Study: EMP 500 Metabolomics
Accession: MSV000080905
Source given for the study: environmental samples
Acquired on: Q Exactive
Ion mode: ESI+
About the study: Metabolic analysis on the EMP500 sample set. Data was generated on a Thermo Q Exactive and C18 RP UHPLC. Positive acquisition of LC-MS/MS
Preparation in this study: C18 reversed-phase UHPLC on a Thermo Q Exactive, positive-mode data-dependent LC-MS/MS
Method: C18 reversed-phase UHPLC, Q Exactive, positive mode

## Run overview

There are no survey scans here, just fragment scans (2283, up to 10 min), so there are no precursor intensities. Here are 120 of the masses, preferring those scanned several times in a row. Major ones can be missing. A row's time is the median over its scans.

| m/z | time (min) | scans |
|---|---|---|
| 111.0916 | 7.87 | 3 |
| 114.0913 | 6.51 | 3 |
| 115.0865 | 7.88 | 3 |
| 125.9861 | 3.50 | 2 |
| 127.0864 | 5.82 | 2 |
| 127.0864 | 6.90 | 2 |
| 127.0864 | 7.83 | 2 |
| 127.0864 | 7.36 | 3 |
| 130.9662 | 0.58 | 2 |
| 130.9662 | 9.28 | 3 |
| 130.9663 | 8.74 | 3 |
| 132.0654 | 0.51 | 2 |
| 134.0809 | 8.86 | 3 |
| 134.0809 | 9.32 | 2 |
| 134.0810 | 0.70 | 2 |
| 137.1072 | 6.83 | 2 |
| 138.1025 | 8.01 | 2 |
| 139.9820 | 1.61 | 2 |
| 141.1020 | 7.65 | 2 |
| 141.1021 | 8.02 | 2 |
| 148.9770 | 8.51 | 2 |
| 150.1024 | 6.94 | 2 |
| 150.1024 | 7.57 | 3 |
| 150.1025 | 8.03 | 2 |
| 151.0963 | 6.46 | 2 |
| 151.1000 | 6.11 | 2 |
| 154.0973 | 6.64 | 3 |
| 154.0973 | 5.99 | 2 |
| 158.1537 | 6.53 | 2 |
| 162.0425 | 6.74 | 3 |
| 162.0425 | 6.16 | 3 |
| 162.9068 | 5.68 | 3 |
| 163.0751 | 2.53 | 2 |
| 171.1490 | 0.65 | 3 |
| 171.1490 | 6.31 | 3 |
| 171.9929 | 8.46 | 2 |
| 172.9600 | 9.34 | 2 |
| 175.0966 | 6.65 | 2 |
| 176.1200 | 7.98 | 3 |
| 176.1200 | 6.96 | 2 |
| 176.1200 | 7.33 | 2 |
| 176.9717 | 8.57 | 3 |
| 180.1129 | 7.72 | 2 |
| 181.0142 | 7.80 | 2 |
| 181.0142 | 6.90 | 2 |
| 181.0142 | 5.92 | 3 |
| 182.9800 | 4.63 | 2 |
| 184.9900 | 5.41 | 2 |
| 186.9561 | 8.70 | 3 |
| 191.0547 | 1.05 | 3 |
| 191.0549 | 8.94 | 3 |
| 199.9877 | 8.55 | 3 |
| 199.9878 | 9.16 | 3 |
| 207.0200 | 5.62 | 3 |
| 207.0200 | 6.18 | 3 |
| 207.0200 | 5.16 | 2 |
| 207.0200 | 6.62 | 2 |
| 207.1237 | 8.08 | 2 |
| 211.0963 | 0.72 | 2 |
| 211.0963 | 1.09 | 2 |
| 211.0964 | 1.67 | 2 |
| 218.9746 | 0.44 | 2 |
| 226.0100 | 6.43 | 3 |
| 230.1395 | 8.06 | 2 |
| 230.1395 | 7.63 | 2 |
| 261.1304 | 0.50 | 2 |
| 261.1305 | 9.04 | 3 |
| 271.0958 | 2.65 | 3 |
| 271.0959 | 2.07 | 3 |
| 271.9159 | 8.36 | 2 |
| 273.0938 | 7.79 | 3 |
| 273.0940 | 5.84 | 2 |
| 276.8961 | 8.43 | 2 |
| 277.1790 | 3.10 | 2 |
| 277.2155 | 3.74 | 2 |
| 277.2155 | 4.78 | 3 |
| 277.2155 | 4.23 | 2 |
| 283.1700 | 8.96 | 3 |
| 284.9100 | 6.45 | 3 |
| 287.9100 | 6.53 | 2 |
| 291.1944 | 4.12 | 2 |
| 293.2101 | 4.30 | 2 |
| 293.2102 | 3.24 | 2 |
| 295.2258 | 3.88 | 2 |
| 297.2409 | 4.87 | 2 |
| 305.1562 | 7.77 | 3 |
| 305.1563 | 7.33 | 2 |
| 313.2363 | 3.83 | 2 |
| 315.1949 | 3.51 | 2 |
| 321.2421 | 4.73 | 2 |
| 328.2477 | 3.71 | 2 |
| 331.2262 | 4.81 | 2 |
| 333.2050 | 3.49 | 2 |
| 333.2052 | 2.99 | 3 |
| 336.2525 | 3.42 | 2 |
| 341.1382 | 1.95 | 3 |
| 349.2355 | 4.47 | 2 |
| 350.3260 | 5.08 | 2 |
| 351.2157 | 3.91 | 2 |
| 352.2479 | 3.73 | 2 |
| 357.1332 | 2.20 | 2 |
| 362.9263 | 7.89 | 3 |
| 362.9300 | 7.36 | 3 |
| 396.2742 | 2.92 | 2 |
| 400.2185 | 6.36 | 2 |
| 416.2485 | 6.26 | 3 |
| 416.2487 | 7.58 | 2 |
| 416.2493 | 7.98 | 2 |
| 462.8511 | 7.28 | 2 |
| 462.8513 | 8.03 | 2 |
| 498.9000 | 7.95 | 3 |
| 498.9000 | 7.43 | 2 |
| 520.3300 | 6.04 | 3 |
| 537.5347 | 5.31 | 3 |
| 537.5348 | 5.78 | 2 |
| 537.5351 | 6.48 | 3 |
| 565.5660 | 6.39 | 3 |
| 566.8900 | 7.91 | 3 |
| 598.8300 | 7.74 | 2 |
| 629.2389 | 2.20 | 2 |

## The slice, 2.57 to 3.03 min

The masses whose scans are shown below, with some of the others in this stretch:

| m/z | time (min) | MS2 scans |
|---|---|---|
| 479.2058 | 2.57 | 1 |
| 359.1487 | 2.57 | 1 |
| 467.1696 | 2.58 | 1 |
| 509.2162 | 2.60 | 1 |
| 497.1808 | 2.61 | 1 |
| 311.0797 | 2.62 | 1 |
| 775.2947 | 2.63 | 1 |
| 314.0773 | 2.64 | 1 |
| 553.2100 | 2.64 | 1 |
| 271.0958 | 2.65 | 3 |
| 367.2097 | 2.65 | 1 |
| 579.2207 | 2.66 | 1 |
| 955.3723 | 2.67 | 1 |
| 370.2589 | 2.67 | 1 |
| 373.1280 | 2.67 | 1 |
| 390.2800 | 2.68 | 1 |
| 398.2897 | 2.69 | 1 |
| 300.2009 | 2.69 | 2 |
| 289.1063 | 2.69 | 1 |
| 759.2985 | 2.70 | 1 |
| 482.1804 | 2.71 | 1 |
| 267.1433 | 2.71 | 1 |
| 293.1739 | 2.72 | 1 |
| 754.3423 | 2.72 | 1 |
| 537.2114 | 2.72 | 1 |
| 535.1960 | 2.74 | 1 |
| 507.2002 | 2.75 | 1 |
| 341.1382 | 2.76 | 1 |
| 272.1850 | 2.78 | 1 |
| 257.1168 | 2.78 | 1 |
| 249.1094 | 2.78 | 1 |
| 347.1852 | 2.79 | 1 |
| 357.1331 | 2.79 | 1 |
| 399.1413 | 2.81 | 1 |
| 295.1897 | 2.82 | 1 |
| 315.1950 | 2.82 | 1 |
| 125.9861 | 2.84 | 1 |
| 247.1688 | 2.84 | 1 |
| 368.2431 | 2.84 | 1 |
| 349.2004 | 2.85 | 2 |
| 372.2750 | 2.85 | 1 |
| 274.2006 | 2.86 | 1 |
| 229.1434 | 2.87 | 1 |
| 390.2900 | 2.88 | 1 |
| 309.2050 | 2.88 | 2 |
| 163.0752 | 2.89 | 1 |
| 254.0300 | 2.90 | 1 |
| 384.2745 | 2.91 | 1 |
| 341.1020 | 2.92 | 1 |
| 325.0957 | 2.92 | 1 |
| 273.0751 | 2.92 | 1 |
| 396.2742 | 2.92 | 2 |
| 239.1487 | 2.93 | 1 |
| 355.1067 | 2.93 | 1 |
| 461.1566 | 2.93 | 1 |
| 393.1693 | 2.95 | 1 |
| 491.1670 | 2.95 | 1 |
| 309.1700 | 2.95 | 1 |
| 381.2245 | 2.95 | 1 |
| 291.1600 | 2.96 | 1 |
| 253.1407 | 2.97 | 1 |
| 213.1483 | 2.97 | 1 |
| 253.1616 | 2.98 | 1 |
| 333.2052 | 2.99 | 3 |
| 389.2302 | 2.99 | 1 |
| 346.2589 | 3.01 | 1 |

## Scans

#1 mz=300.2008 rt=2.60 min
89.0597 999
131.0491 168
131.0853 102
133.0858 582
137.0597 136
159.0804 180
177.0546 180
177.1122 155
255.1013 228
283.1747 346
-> Ion formula C12H30NO7+; adduct and structure open.
Candidates for C12H26O7 [M+NH4]+, with the chance of each:
- Hexaethylene glycol, OCCOCCOCCOCCOCCOCCO (0.35)
- not listed (0.65)
Assigned peaks:
- m/z 89.0597 C4H9O2+
- m/z 131.0491 C9H7O+
- m/z 131.0853 C10H11+
- m/z 133.0858 C6H13O3+
- m/z 137.0597 C8H9O2+
- m/z 159.0804 C11H11O+
- m/z 283.1747 C12H27O7+ loss of NH3

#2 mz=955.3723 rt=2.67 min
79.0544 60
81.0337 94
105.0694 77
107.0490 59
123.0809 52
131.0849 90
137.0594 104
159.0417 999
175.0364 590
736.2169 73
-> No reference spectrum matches. No confident formula. Small ions: 131.0849 C10H11+, 123.0809 C8H11O+, 107.0490 C7H7O+, 105.0694 C8H9+, 81.0337 C5H5O+, 79.0544 C6H7+.

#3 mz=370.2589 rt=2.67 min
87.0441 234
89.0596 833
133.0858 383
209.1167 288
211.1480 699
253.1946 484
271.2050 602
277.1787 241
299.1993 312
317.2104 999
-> C20H36NO5+; most likely C20H32O5 as [M+NH4]+. No structure assigned.
Assigned peaks:
- m/z 87.0441 C4H7O2+
- m/z 209.1167 C12H17O3+
- m/z 253.1946 C19H25+
- m/z 271.2050 C19H27O+
- m/z 277.1787 C17H25O3+
- m/z 299.1993 C20H27O2+
- m/z 317.2104 C20H29O3+ loss of 2 H2O + NH3

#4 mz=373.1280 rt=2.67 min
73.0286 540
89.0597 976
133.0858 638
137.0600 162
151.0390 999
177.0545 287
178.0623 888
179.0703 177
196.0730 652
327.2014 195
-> Ion formula C20H21O7+; adduct and structure open. Possibly formed in the source.
Assigned peaks:
- m/z 73.0286 C3H5O2+
- m/z 89.0597 C4H9O2+
- m/z 133.0858 C6H13O3+
- m/z 137.0600 C8H9O2+
- m/z 151.0390 C8H7O3+
- m/z 177.0545 C10H9O3+
- m/z 178.0623 C10H10O3+•
- m/z 179.0703 C10H11O3+
- m/z 196.0730 C10H12O4+•

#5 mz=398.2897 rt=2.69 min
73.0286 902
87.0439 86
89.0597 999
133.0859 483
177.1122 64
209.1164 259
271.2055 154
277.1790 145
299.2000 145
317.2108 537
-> C22H40NO5+; most likely C22H36O5 as [M+NH4]+. No structure assigned.
Assigned peaks:
- m/z 73.0286 C3H5O2+
- m/z 87.0439 C4H7O2+
- m/z 209.1164 C12H17O3+
- m/z 271.2055 C19H27O+
- m/z 299.2000 C20H27O2+
- m/z 317.2108 C20H29O3+

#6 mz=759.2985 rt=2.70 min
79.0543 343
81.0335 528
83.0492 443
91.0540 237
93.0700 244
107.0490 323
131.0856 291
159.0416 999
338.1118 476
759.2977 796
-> C40H48NaO13+; most likely C40H48O13 as [M+Na]+. No structure assigned. Another ion of the same compound would help confirm this.
Assigned peaks:
- m/z 79.0543 C6H7+
- m/z 81.0335 C5H5O+
- m/z 83.0492 C5H7O+
- m/z 91.0540 C7H7+
- m/z 93.0700 C7H9+
- m/z 107.0490 C7H7O+
- m/z 131.0856 C10H11+
- m/z 159.0416 C8H8NaO2+
- m/z 338.1118 C18H19NaO5+•
- m/z 759.2977 C40H48NaO13+ (precursor)

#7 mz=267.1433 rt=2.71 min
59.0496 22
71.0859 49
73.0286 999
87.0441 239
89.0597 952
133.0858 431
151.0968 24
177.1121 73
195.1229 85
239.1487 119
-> C11H23O7+; most likely C11H22O7 as [M+H]+. No structure assigned.
Candidates for C11H22O7 [M+H]+, with the chance of each:
- O=COCCOCCOCCOCCOCCO (in silico) (0.22)
- not listed (0.78)
Assigned peaks:
- m/z 71.0859 C5H11+
- m/z 73.0286 C3H5O2+
- m/z 87.0441 C4H7O2+
- m/z 89.0597 C4H9O2+
- m/z 133.0858 C6H13O3+
- m/z 177.1121 C8H17O4+ loss of C3H6O3
- m/z 195.1229 C8H19O5+ loss of C3H4O2
- m/z 239.1487 C10H23O6+ loss of CO

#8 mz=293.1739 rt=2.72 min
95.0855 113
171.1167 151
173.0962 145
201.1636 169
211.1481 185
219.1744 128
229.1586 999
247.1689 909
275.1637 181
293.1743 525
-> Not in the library, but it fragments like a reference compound (CC(C(=O)O)=C1CCC2(C)CCC(O)C(C)C2C1=O) offset by +26.0157 = +C2H2. 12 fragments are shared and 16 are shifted. Formula C17H24O4, [M+H]+. The link is tentative.
Assigned peaks:
- m/z 95.0855 C7H11+
- m/z 171.1167 C13H15+
- m/z 173.0962 C12H13O+
- m/z 201.1636 C15H21+ loss of C2H4O4
- m/z 211.1481 C16H19+
- m/z 219.1744 C15H23O+ loss of C2H2O3
- m/z 229.1586 C16H21O+ loss of CH2O2 + H2O
- m/z 247.1689 C16H23O2+ loss of CH2O2
- m/z 275.1637 C17H23O3+ loss of H2O
- m/z 293.1743 C17H25O4+ (precursor)

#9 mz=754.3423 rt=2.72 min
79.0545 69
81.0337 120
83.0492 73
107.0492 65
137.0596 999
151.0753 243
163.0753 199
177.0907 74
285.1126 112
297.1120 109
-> Appears at about the same time as scan 6, and together they fit one molecule, C40H48O13, as [M+Na]+ there and [M+NH4]+ here. That would make the ion C40H52NO13+.
Assigned peaks:
- m/z 79.0545 C6H7+
- m/z 81.0337 C5H5O+
- m/z 83.0492 C5H7O+
- m/z 107.0492 C7H7O+
- m/z 137.0596 C8H9O2+
- m/z 151.0753 C9H11O2+
- m/z 163.0753 C10H11O2+
- m/z 177.0907 C11H13O2+
- m/z 285.1126 C17H17O4+
- m/z 297.1120 C18H17O4+

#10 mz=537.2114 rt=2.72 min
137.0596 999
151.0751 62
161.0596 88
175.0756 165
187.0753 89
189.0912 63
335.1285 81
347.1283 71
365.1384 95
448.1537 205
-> C30H33O9+; most likely C30H32O9 as [M+H]+. No structure assigned.
Assigned peaks:
- m/z 137.0596 C8H9O2+
- m/z 151.0751 C9H11O2+
- m/z 161.0596 C10H9O2+
- m/z 175.0756 C11H11O2+
- m/z 187.0753 C12H11O2+
- m/z 189.0912 C12H13O2+
- m/z 335.1285 C21H19O4+
- m/z 347.1283 C22H19O4+
- m/z 365.1384 C22H21O5+

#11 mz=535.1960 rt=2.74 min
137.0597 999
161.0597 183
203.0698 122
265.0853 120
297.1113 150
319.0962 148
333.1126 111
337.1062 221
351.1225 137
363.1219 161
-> Tentatively COc1cc(C2Oc3c(OC)cc(C4Oc5c(OC)cc(C=CC=O)cc5C4CO)cc3C2CO)ccc1O or a related isomer (C30H30O9, [M+H]+).
Candidates for C30H30O9 [M+H]+, with the chance of each:
- COc1cc(C2Oc3c(OC)cc(C4Oc5c(OC)cc(C=CC=O)cc5C4CO)cc3C2CO)ccc1O (0.43)
- not listed (0.57)
Assigned peaks:
- m/z 137.0597 C8H9O2+
- m/z 161.0597 C10H9O2+
- m/z 203.0698 C12H11O3+
- m/z 265.0853 C17H13O3+
- m/z 297.1113 C18H17O4+
- m/z 319.0962 C20H15O4+
- m/z 333.1126 C21H17O4+
- m/z 337.1062 C20H17O5+
- m/z 351.1225 C21H19O5+
- m/z 363.1219 C22H19O5+

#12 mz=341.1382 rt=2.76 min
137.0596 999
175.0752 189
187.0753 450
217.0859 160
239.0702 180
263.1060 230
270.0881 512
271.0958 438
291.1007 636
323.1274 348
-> Ion formula C20H21O5+; adduct and structure open.
Assigned peaks:
- m/z 137.0596 C8H9O2+
- m/z 175.0752 C11H11O2+
- m/z 187.0753 C12H11O2+
- m/z 217.0859 C13H13O3+
- m/z 239.0702 C15H11O3+
- m/z 263.1060 C18H15O2+ loss of C2H6O3
- m/z 270.0881 C16H14O4+•
- m/z 271.0958 C16H15O4+ loss of C4H6O
- m/z 291.1007 C19H15O3+
- m/z 323.1274 C20H19O4+ loss of H2O

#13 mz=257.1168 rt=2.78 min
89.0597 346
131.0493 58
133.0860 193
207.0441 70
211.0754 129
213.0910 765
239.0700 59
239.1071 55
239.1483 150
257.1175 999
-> Ion formula C16H17O3+; adduct and structure open.
Assigned peaks:
- m/z 131.0493 C9H7O+
- m/z 211.0754 C14H11O2+ loss of C2H6O
- m/z 213.0910 C14H13O2+ loss of C2H4O
- m/z 239.1071 C16H15O2+ loss of H2O
- m/z 257.1175 C16H17O3+ (precursor)

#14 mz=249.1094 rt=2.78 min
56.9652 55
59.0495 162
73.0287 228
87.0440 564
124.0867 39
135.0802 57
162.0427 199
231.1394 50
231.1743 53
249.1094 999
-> Best ion formula, uncertain: C12H18NaO4+. This scan alone may not settle the call.
Candidates for C12H18O4 [M+Na]+, with the chance of each:
- 1,3-Butyleneglycol dimethacrylate, C=C(C)C(=O)OCCC(C)OC(=O)C(=C)C (0.18)
- Dibutyl squarate, CCCCOc1c(OCCCC)c(=O)c1=O (0.07)
- not listed (0.75)
Assigned peaks:
- m/z 59.0495 C3H7O+
- m/z 73.0287 C3H5O2+
- m/z 87.0440 C4H7O2+
- m/z 135.0802 C9H11O+
- m/z 249.1094 C12H18NaO4+ (precursor)

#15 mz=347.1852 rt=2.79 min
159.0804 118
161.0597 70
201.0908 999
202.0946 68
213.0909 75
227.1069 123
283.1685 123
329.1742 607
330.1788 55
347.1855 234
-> Ion formula C20H27O5+; adduct and structure open. Likely class: Prenol lipids.
Assigned peaks:
- m/z 159.0804 C11H11O+
- m/z 161.0597 C10H9O2+
- m/z 201.0908 C13H13O2+
- m/z 213.0909 C14H13O2+
- m/z 227.1069 C15H15O2+
- m/z 283.1685 C19H23O2+ loss of CH2O2 + H2O
- m/z 329.1742 C20H25O4+ loss of H2O
- m/z 347.1855 C20H27O5+ (precursor)

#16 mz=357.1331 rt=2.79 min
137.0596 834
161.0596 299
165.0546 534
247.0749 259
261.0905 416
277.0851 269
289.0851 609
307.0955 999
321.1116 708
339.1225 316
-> Ion formula C20H21O6+; adduct and structure open.
Assigned peaks:
- m/z 137.0596 C8H9O2+
- m/z 161.0596 C10H9O2+
- m/z 165.0546 C9H9O3+
- m/z 247.0749 C17H11O2+
- m/z 261.0905 C18H13O2+
- m/z 277.0851 C18H13O3+
- m/z 289.0851 C19H13O3+
- m/z 307.0955 C19H15O4+
- m/z 321.1116 C20H17O4+ loss of 2 H2O
- m/z 339.1225 C20H19O5+ loss of H2O

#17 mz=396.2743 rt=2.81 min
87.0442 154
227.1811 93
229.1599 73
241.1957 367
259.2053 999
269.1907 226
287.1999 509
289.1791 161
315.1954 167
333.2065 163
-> Best ion formula, uncertain: C22H38NO5+. This scan alone may not settle the call.
Assigned peaks:
- m/z 87.0442 C4H7O2+
- m/z 259.2053 C18H27O+
- m/z 269.1907 C19H25O+
- m/z 287.1999 C19H27O2+
- m/z 315.1954 C20H27O3+
- m/z 333.2065 C20H29O4+

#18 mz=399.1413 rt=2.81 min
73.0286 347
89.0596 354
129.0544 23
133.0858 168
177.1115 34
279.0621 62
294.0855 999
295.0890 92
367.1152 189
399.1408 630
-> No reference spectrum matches. Candidate ion formulas, none certain: C20H24NaO7+, score 0.11. Losses from the precursor: CH4O to 367.1152. Small ions: 133.0858 C6H13O3+, 89.0596 C4H9O2+, 73.0286 C3H5O2+.

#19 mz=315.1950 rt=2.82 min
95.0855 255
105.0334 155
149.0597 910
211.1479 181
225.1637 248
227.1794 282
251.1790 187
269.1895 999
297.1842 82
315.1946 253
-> Ion formula C20H27O3+; adduct and structure open.
Assigned peaks:
- m/z 95.0855 C7H11+
- m/z 105.0334 C7H5O+
- m/z 149.0597 C9H9O2+
- m/z 211.1479 C16H19+
- m/z 225.1637 C17H21+ loss of C3H6O3
- m/z 227.1794 C17H23+ loss of C3H4O3
- m/z 251.1790 C19H23+ loss of CH2O2 + H2O
- m/z 269.1895 C19H25O+ loss of CH2O2
- m/z 297.1842 C20H25O2+ loss of H2O
- m/z 315.1946 C20H27O3+ (precursor)

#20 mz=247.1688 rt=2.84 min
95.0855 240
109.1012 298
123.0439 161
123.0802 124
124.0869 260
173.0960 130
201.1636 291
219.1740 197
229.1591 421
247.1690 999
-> Ion formula C16H23O2+; adduct and structure open.
Assigned peaks:
- m/z 95.0855 C7H11+
- m/z 109.1012 C8H13+
- m/z 123.0439 C7H7O2+
- m/z 123.0802 C8H11O+
- m/z 173.0960 C12H13O+ loss of C4H10O
- m/z 201.1636 C15H21+ loss of CH2O2
- m/z 219.1740 C15H23O+ loss of CO
- m/z 229.1591 C16H21O+ loss of H2O
- m/z 247.1690 C16H23O2+ (precursor)

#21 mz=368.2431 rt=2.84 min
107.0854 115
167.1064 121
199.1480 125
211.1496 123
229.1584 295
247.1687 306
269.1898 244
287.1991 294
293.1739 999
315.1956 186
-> C20H34NO5+; most likely C20H30O5 as [M+NH4]+. No structure assigned.
Candidates for C20H30O5 [M+NH4]+, with the chance of each:
- CC1C(=O)C23CC(O)C4C(C)(C(=O)O)CCCC4(C)C2(O)CCC1C3 (0.12)
- CC1(C(=O)O)CCCC2(C)C1CCC13OC1C1(C(C)(C)O)OC1CC23 (0.07)
- not listed (0.81)
Assigned peaks:
- m/z 107.0854 C8H11+
- m/z 167.1064 C10H15O2+
- m/z 199.1480 C15H19+
- m/z 247.1687 C16H23O2+
- m/z 269.1898 C19H25O+
- m/z 293.1739 C17H25O4+ loss of C3H9NO
- m/z 315.1956 C20H27O3+ loss of 2 H2O + NH3

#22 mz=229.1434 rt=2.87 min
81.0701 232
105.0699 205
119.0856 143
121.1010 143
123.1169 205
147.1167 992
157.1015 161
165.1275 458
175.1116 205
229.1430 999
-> Tentative: FA 12:2;O2 (C12H20O4, [M+H]+). The places of the oxygens and of any double bond are not determined.
Assigned peaks:
- m/z 81.0701 C6H9+
- m/z 105.0699 C8H9+
- m/z 119.0856 C9H11+
- m/z 121.1010 C9H13+
- m/z 123.1169 C9H15+
- m/z 147.1167 C11H15+
- m/z 157.1015 C12H13+
- m/z 165.1275 C11H17O+ loss of CH2O2 + H2O
- m/z 175.1116 C12H15O+ loss of 3 H2O
- m/z 229.1430 C12H21O4+ (precursor)

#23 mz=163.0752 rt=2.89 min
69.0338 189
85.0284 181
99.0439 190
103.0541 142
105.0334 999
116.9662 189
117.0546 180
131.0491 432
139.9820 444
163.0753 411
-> Ion formula C10H11O2+; adduct and structure open.
Assigned peaks:
- m/z 69.0338 C4H5O+ loss of C6H6O
- m/z 85.0284 C4H5O2+ loss of C6H6
- m/z 99.0439 C5H7O2+ loss of C5H4
- m/z 103.0541 C8H7+ loss of C2H4O2
- m/z 105.0334 C7H5O+ loss of C3H6O
- m/z 131.0491 C9H7O+ loss of CH4O
- m/z 163.0753 C10H11O2+ (precursor)

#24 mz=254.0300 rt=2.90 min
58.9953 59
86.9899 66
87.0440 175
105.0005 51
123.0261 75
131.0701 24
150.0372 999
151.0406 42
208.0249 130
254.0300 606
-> Best ion formula, uncertain: C11H12NO2S2+.
Assigned peaks:
- m/z 58.9953 C2H3S+
- m/z 86.9899 C3H3OS+
- m/z 87.0440 C4H7O2+
- m/z 105.0005 C3H5O2S+
- m/z 123.0261 C7H7S+
- m/z 150.0372 C8H8NS+
- m/z 208.0249 C10H10NS2+ loss of CH2O2
- m/z 254.0300 C11H12NO2S2+ (precursor)

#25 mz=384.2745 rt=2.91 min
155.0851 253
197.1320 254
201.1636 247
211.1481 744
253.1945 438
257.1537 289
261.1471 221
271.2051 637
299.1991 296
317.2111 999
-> C21H38NO5+; most likely C21H34O5 as [M+NH4]+. No structure assigned.
Assigned peaks:
- m/z 155.0851 C12H11+
- m/z 197.1320 C15H17+
- m/z 201.1636 C15H21+
- m/z 211.1481 C16H19+
- m/z 253.1945 C19H25+
- m/z 271.2051 C19H27O+
- m/z 317.2111 C20H29O3+

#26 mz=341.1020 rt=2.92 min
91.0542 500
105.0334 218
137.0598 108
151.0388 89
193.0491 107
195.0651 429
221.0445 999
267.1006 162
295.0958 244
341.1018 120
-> C19H17O6+; most likely C19H16O6 as [M+H]+. No structure assigned.
Assigned peaks:
- m/z 91.0542 C7H7+
- m/z 105.0334 C7H5O+
- m/z 137.0598 C8H9O2+
- m/z 151.0388 C8H7O3+
- m/z 193.0491 C10H9O4+
- m/z 195.0651 C10H11O4+
- m/z 221.0445 C11H9O5+
- m/z 267.1006 C17H15O3+ loss of C2H2O3
- m/z 295.0958 C18H15O4+ loss of CH2O2
- m/z 341.1018 C19H17O6+ (precursor)

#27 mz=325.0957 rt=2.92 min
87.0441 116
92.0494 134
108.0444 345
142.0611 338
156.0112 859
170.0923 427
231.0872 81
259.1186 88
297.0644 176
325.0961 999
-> C13H17N4O4S+; most likely C13H16N4O4S as [M+H]+. No structure assigned.
Candidates for C13H16N4O4S [M+H]+, with the chance of each:
- CCOc1nc(NS(=O)(=O)c2ccc(N)cc2)cc(OC)n1 (in silico) (0.09)
- CCOc1cc(NS(=O)(=O)c2ccc(N)cc2)nc(OC)n1 (in silico) (0.05)
- CCOc1cc(OC)nc(NS(=O)(=O)c2ccc(N)cc2)n1 (in silico) (0.03)
- not listed (0.83)
Assigned peaks:
- m/z 87.0441 C4H7O2+
- m/z 92.0494 C6H6N+
- m/z 108.0444 C6H6NO+
- m/z 142.0611 C5H8N3O2+
- m/z 156.0112 C6H6NO2S+
- m/z 170.0923 C7H12N3O2+
- m/z 231.0872 C11H11N4O2+ loss of C2H6O2S
- m/z 259.1186 C13H15N4O2+ loss of H2O2S
- m/z 297.0644 C11H13N4O4S+ loss of C2H4
- m/z 325.0961 C13H17N4O4S+ (precursor)

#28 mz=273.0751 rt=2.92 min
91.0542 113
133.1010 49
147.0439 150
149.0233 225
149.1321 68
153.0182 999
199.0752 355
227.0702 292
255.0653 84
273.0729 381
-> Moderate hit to Pinobanksin, O=C1c2c(O)cc(O)cc2OC(c2ccccc2)C1O; C15H12O5 as [M+H]+. The formula is firmer than the structure. The isomer O=C1C(O)c2c(O)cc(O)cc2OC1c1ccccc1 fits about as well.
Assigned peaks:
- m/z 91.0542 C7H7+
- m/z 149.0233 C8H5O3+
- m/z 153.0182 C7H5O4+
- m/z 199.0752 C13H11O2+ loss of C2H2O3
- m/z 227.0702 C14H11O3+ loss of CH2O2
- m/z 255.0653 C15H11O4+ loss of H2O
- m/z 273.0729 C15H13O5+ (precursor)

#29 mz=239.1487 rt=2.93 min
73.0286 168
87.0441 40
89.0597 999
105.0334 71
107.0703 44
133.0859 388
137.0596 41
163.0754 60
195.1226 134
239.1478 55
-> Ion formula C10H23O6+; adduct and structure open. Possibly formed in the source.
Assigned peaks:
- m/z 73.0286 C3H5O2+
- m/z 87.0441 C4H7O2+
- m/z 89.0597 C4H9O2+
- m/z 105.0334 C7H5O+
- m/z 107.0703 C4H11O3+
- m/z 133.0859 C6H13O3+
- m/z 137.0596 C8H9O2+
- m/z 195.1226 C8H19O5+ loss of C2H4O
- m/z 239.1478 C10H23O6+ (precursor)

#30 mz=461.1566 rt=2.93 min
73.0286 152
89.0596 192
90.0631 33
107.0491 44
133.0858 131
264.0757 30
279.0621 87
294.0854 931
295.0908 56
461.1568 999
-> Best ion formula, uncertain: C25H26NaO7+.
Assigned peaks:
- m/z 73.0286 C3H5O2+
- m/z 107.0491 C7H7O+
- m/z 279.0621 C15H12NaO4+
- m/z 294.0854 C16H15NaO4+•
- m/z 461.1568 C25H26NaO7+ (precursor)

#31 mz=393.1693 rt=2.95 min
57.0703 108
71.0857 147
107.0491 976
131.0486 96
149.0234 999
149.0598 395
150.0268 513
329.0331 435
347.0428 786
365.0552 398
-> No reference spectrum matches. No confident formula. Small ions: 107.0491 C7H7O+, 71.0857 C5H11+, 57.0703 C4H9+.

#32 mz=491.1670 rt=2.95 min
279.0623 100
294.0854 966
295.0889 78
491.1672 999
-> Best ion formula, uncertain: C26H28NaO8+. Another ion of the same compound would help confirm this.
Assigned peaks:
- m/z 279.0623 C15H12NaO4+
- m/z 294.0854 C16H15NaO4+•
- m/z 491.1672 C26H28NaO8+ (precursor)

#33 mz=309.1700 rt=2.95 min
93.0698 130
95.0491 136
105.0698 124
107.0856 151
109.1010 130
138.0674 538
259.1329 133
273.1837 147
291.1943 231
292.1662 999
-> Ion formula C17H25O5+; adduct and structure open.
Assigned peaks:
- m/z 93.0698 C7H9+
- m/z 95.0491 C6H7O+
- m/z 105.0698 C8H9+
- m/z 107.0856 C8H11+
- m/z 109.1010 C8H13+
- m/z 138.0674 C8H10O2+•
- m/z 259.1329 C16H19O3+
- m/z 292.1662 C17H24O4+•

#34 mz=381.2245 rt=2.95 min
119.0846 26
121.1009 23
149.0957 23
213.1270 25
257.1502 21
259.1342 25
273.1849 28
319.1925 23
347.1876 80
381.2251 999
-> Best ion formula, uncertain: C21H33O6+. This scan alone may not settle the call.

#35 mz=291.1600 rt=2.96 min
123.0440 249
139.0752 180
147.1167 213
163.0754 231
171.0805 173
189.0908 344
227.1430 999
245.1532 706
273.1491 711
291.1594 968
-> C17H23O4+; most likely C17H22O4 as [M+H]+. No structure assigned.
Candidates for C17H22O4 [M+H]+, with the chance of each:
- CC1(C(=O)O)CCCC2(C)C3CCC(=O)C=C3C(=O)CC12 (0.37)
- not listed (0.63)
Assigned peaks:
- m/z 123.0440 C7H7O2+
- m/z 139.0752 C8H11O2+
- m/z 147.1167 C11H15+
- m/z 163.0754 C10H11O2+
- m/z 171.0805 C12H11O+
- m/z 189.0908 C12H13O2+
- m/z 227.1430 C16H19O+ loss of CH2O2 + H2O
- m/z 245.1532 C16H21O2+ loss of CH2O2
- m/z 273.1491 C17H21O3+ loss of H2O
- m/z 291.1594 C17H23O4+ (precursor)

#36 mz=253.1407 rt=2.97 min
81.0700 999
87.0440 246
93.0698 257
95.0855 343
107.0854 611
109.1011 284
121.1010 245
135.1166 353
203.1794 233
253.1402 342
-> Ion formula C12H22NaO4+; adduct and structure open. Another ion of the same compound would help confirm this.
Assigned peaks:
- m/z 81.0700 C6H9+
- m/z 87.0440 C4H7O2+
- m/z 93.0698 C7H9+
- m/z 95.0855 C7H11+
- m/z 107.0854 C8H11+
- m/z 109.1011 C8H13+
- m/z 121.1010 C9H13+
- m/z 135.1166 C10H15+
- m/z 253.1402 C12H22NaO4+ (precursor)

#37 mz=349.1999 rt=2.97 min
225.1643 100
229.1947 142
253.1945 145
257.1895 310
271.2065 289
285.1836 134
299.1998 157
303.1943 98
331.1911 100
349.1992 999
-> C20H29O5+; most likely C20H28O5 as [M+H]+. No structure assigned.
Assigned peaks:
- m/z 225.1643 C17H21+
- m/z 229.1947 C17H25+
- m/z 253.1945 C19H25+ loss of CH4O5
- m/z 257.1895 C18H25O+ loss of C2H4O4
- m/z 271.2065 C19H27O+ loss of CH2O4
- m/z 303.1943 C19H27O3+ loss of CH2O2
- m/z 331.1911 C20H27O4+ loss of H2O
- m/z 349.1992 C20H29O5+ (precursor)

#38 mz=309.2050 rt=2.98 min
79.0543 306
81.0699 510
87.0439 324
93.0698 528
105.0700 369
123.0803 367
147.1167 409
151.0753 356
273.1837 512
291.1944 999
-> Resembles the [M+H-2H2O]+ spectrum of FA 18:2;O3 (m/z 293.2111); the precursor differs by +O. (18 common, 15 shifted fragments) That gives C18H29O4+. The scaffold is a hypothesis.
Assigned peaks:
- m/z 79.0543 C6H7+
- m/z 81.0699 C6H9+
- m/z 93.0698 C7H9+
- m/z 105.0700 C8H9+
- m/z 123.0803 C8H11O+
- m/z 147.1167 C11H15+
- m/z 151.0753 C9H11O2+
- m/z 273.1837 C18H25O2+ loss of 2 H2O
- m/z 291.1944 C18H27O3+ loss of H2O

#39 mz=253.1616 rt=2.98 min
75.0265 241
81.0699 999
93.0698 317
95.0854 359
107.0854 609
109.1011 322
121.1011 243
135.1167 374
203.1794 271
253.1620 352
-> Best ion formula, uncertain: C15H25OS+.
Assigned peaks:
- m/z 75.0265 C3H7S+
- m/z 81.0699 C6H9+
- m/z 93.0698 C7H9+
- m/z 95.0854 C7H11+
- m/z 107.0854 C8H11+
- m/z 109.1011 C8H13+
- m/z 121.1011 C9H13+
- m/z 135.1167 C10H15+
- m/z 203.1794 C15H23+ loss of H2OS
- m/z 253.1620 C15H25OS+ (precursor)

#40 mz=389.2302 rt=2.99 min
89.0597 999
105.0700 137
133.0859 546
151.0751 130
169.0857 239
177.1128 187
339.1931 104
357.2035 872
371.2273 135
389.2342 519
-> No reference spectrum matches. No confident formula. Small ions: 133.0859 C6H13O3+, 105.0700 C8H9+, 89.0597 C4H9O2+.

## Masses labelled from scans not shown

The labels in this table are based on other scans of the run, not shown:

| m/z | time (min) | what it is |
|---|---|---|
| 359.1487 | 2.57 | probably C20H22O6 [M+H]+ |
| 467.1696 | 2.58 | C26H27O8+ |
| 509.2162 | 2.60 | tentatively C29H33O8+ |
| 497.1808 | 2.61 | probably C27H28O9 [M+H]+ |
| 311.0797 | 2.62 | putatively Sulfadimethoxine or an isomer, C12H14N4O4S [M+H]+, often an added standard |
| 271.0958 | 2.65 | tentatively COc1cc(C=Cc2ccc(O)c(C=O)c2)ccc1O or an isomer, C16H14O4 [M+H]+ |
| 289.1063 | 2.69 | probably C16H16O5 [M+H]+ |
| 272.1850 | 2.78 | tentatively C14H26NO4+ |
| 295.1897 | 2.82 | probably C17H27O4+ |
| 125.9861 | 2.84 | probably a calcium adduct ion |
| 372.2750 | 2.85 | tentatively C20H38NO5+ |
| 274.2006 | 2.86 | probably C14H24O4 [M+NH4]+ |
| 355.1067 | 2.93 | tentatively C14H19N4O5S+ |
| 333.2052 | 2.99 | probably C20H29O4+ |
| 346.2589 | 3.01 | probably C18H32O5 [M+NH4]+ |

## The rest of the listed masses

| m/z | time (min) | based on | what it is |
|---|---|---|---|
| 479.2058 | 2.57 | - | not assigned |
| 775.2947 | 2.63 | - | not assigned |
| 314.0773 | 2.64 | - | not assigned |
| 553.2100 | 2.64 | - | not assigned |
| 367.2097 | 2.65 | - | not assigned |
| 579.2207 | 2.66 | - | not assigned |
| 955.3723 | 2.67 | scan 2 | not assigned |
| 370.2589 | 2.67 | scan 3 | probably C20H32O5 [M+NH4]+ |
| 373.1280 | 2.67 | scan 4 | C20H21O7+ |
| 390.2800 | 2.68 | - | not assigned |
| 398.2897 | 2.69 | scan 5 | probably C22H36O5 [M+NH4]+ |
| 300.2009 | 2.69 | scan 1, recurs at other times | C12H30NO7+ (perhaps background, or a peak's tail) |
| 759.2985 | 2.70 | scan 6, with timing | probably [M+Na]+ of the molecule that gives 754.3423 (C40H48O13) |
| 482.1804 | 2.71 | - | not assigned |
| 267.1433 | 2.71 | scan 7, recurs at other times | probably C11H22O7 [M+H]+ (perhaps background, or a peak's tail) |
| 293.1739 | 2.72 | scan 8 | probably C17H24O4 [M+H]+ |
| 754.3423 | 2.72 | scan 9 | probably C40H48O13 [M+NH4]+ |
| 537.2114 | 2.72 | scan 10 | probably C30H32O9 [M+H]+ |
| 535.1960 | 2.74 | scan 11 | tentatively COc1cc(C2Oc3c(OC)cc(C4Oc5c(OC)cc(C=CC=O)cc5C4CO)cc3C2CO)ccc1O or an isomer, C30H30O9 [M+H]+ |
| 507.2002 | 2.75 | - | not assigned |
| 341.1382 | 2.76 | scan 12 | C20H21O5+ |
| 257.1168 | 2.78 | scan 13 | C16H17O3+ |
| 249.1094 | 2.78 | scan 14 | tentatively C12H18NaO4+ |
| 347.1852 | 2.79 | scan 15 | C20H27O5+ |
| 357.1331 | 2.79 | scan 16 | C20H21O6+ |
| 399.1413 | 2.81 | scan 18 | not assigned |
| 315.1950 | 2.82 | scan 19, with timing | probably [M+H-2H2O]+ of the molecule that gives 368.2431 (C20H30O5) |
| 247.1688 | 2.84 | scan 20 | C16H23O2+ |
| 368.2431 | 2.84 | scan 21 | probably C20H30O5 [M+NH4]+ |
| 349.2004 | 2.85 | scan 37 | probably C20H28O5 [M+H]+ |
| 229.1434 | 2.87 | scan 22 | tentatively FA 12:2;O2 or an isomer, C12H20O4 [M+H]+ |
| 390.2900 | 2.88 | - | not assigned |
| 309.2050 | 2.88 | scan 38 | C18H29O4+ |
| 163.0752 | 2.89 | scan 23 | C10H11O2+ |
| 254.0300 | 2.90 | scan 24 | tentatively C11H12NO2S2+ |
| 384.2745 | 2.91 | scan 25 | probably C21H34O5 [M+NH4]+ |
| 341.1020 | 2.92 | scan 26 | probably C19H16O6 [M+H]+ |
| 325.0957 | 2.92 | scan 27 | probably C13H16N4O4S [M+H]+ |
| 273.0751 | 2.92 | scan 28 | tentatively Pinobanksin or an isomer, C15H12O5 [M+H]+ |
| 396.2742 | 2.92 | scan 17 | tentatively C22H38NO5+ |
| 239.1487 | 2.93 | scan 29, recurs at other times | C10H23O6+ (perhaps background, or a peak's tail) |
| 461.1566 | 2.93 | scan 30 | tentatively C25H26NaO7+ |
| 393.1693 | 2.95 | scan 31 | not assigned |
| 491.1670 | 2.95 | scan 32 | tentatively C26H28NaO8+ |
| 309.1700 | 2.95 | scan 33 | C17H25O5+ |
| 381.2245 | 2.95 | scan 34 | tentatively C21H33O6+ |
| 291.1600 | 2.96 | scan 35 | probably C17H22O4 [M+H]+ |
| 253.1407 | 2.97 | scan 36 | probably C12H22NaO4+ |
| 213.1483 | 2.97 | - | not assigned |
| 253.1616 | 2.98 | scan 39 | tentatively C15H25OS+ |
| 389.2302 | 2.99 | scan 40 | not assigned |

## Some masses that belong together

- At 2.72 min, 2 masses probably come from one molecule, C40H48O13: 754.3423 [M+NH4]+ and 759.2985 [M+Na]+.
- At 2.84 min, 2 masses probably come from one molecule, C20H30O5: 368.2431 [M+NH4]+ and 315.1950 [M+H-2H2O]+.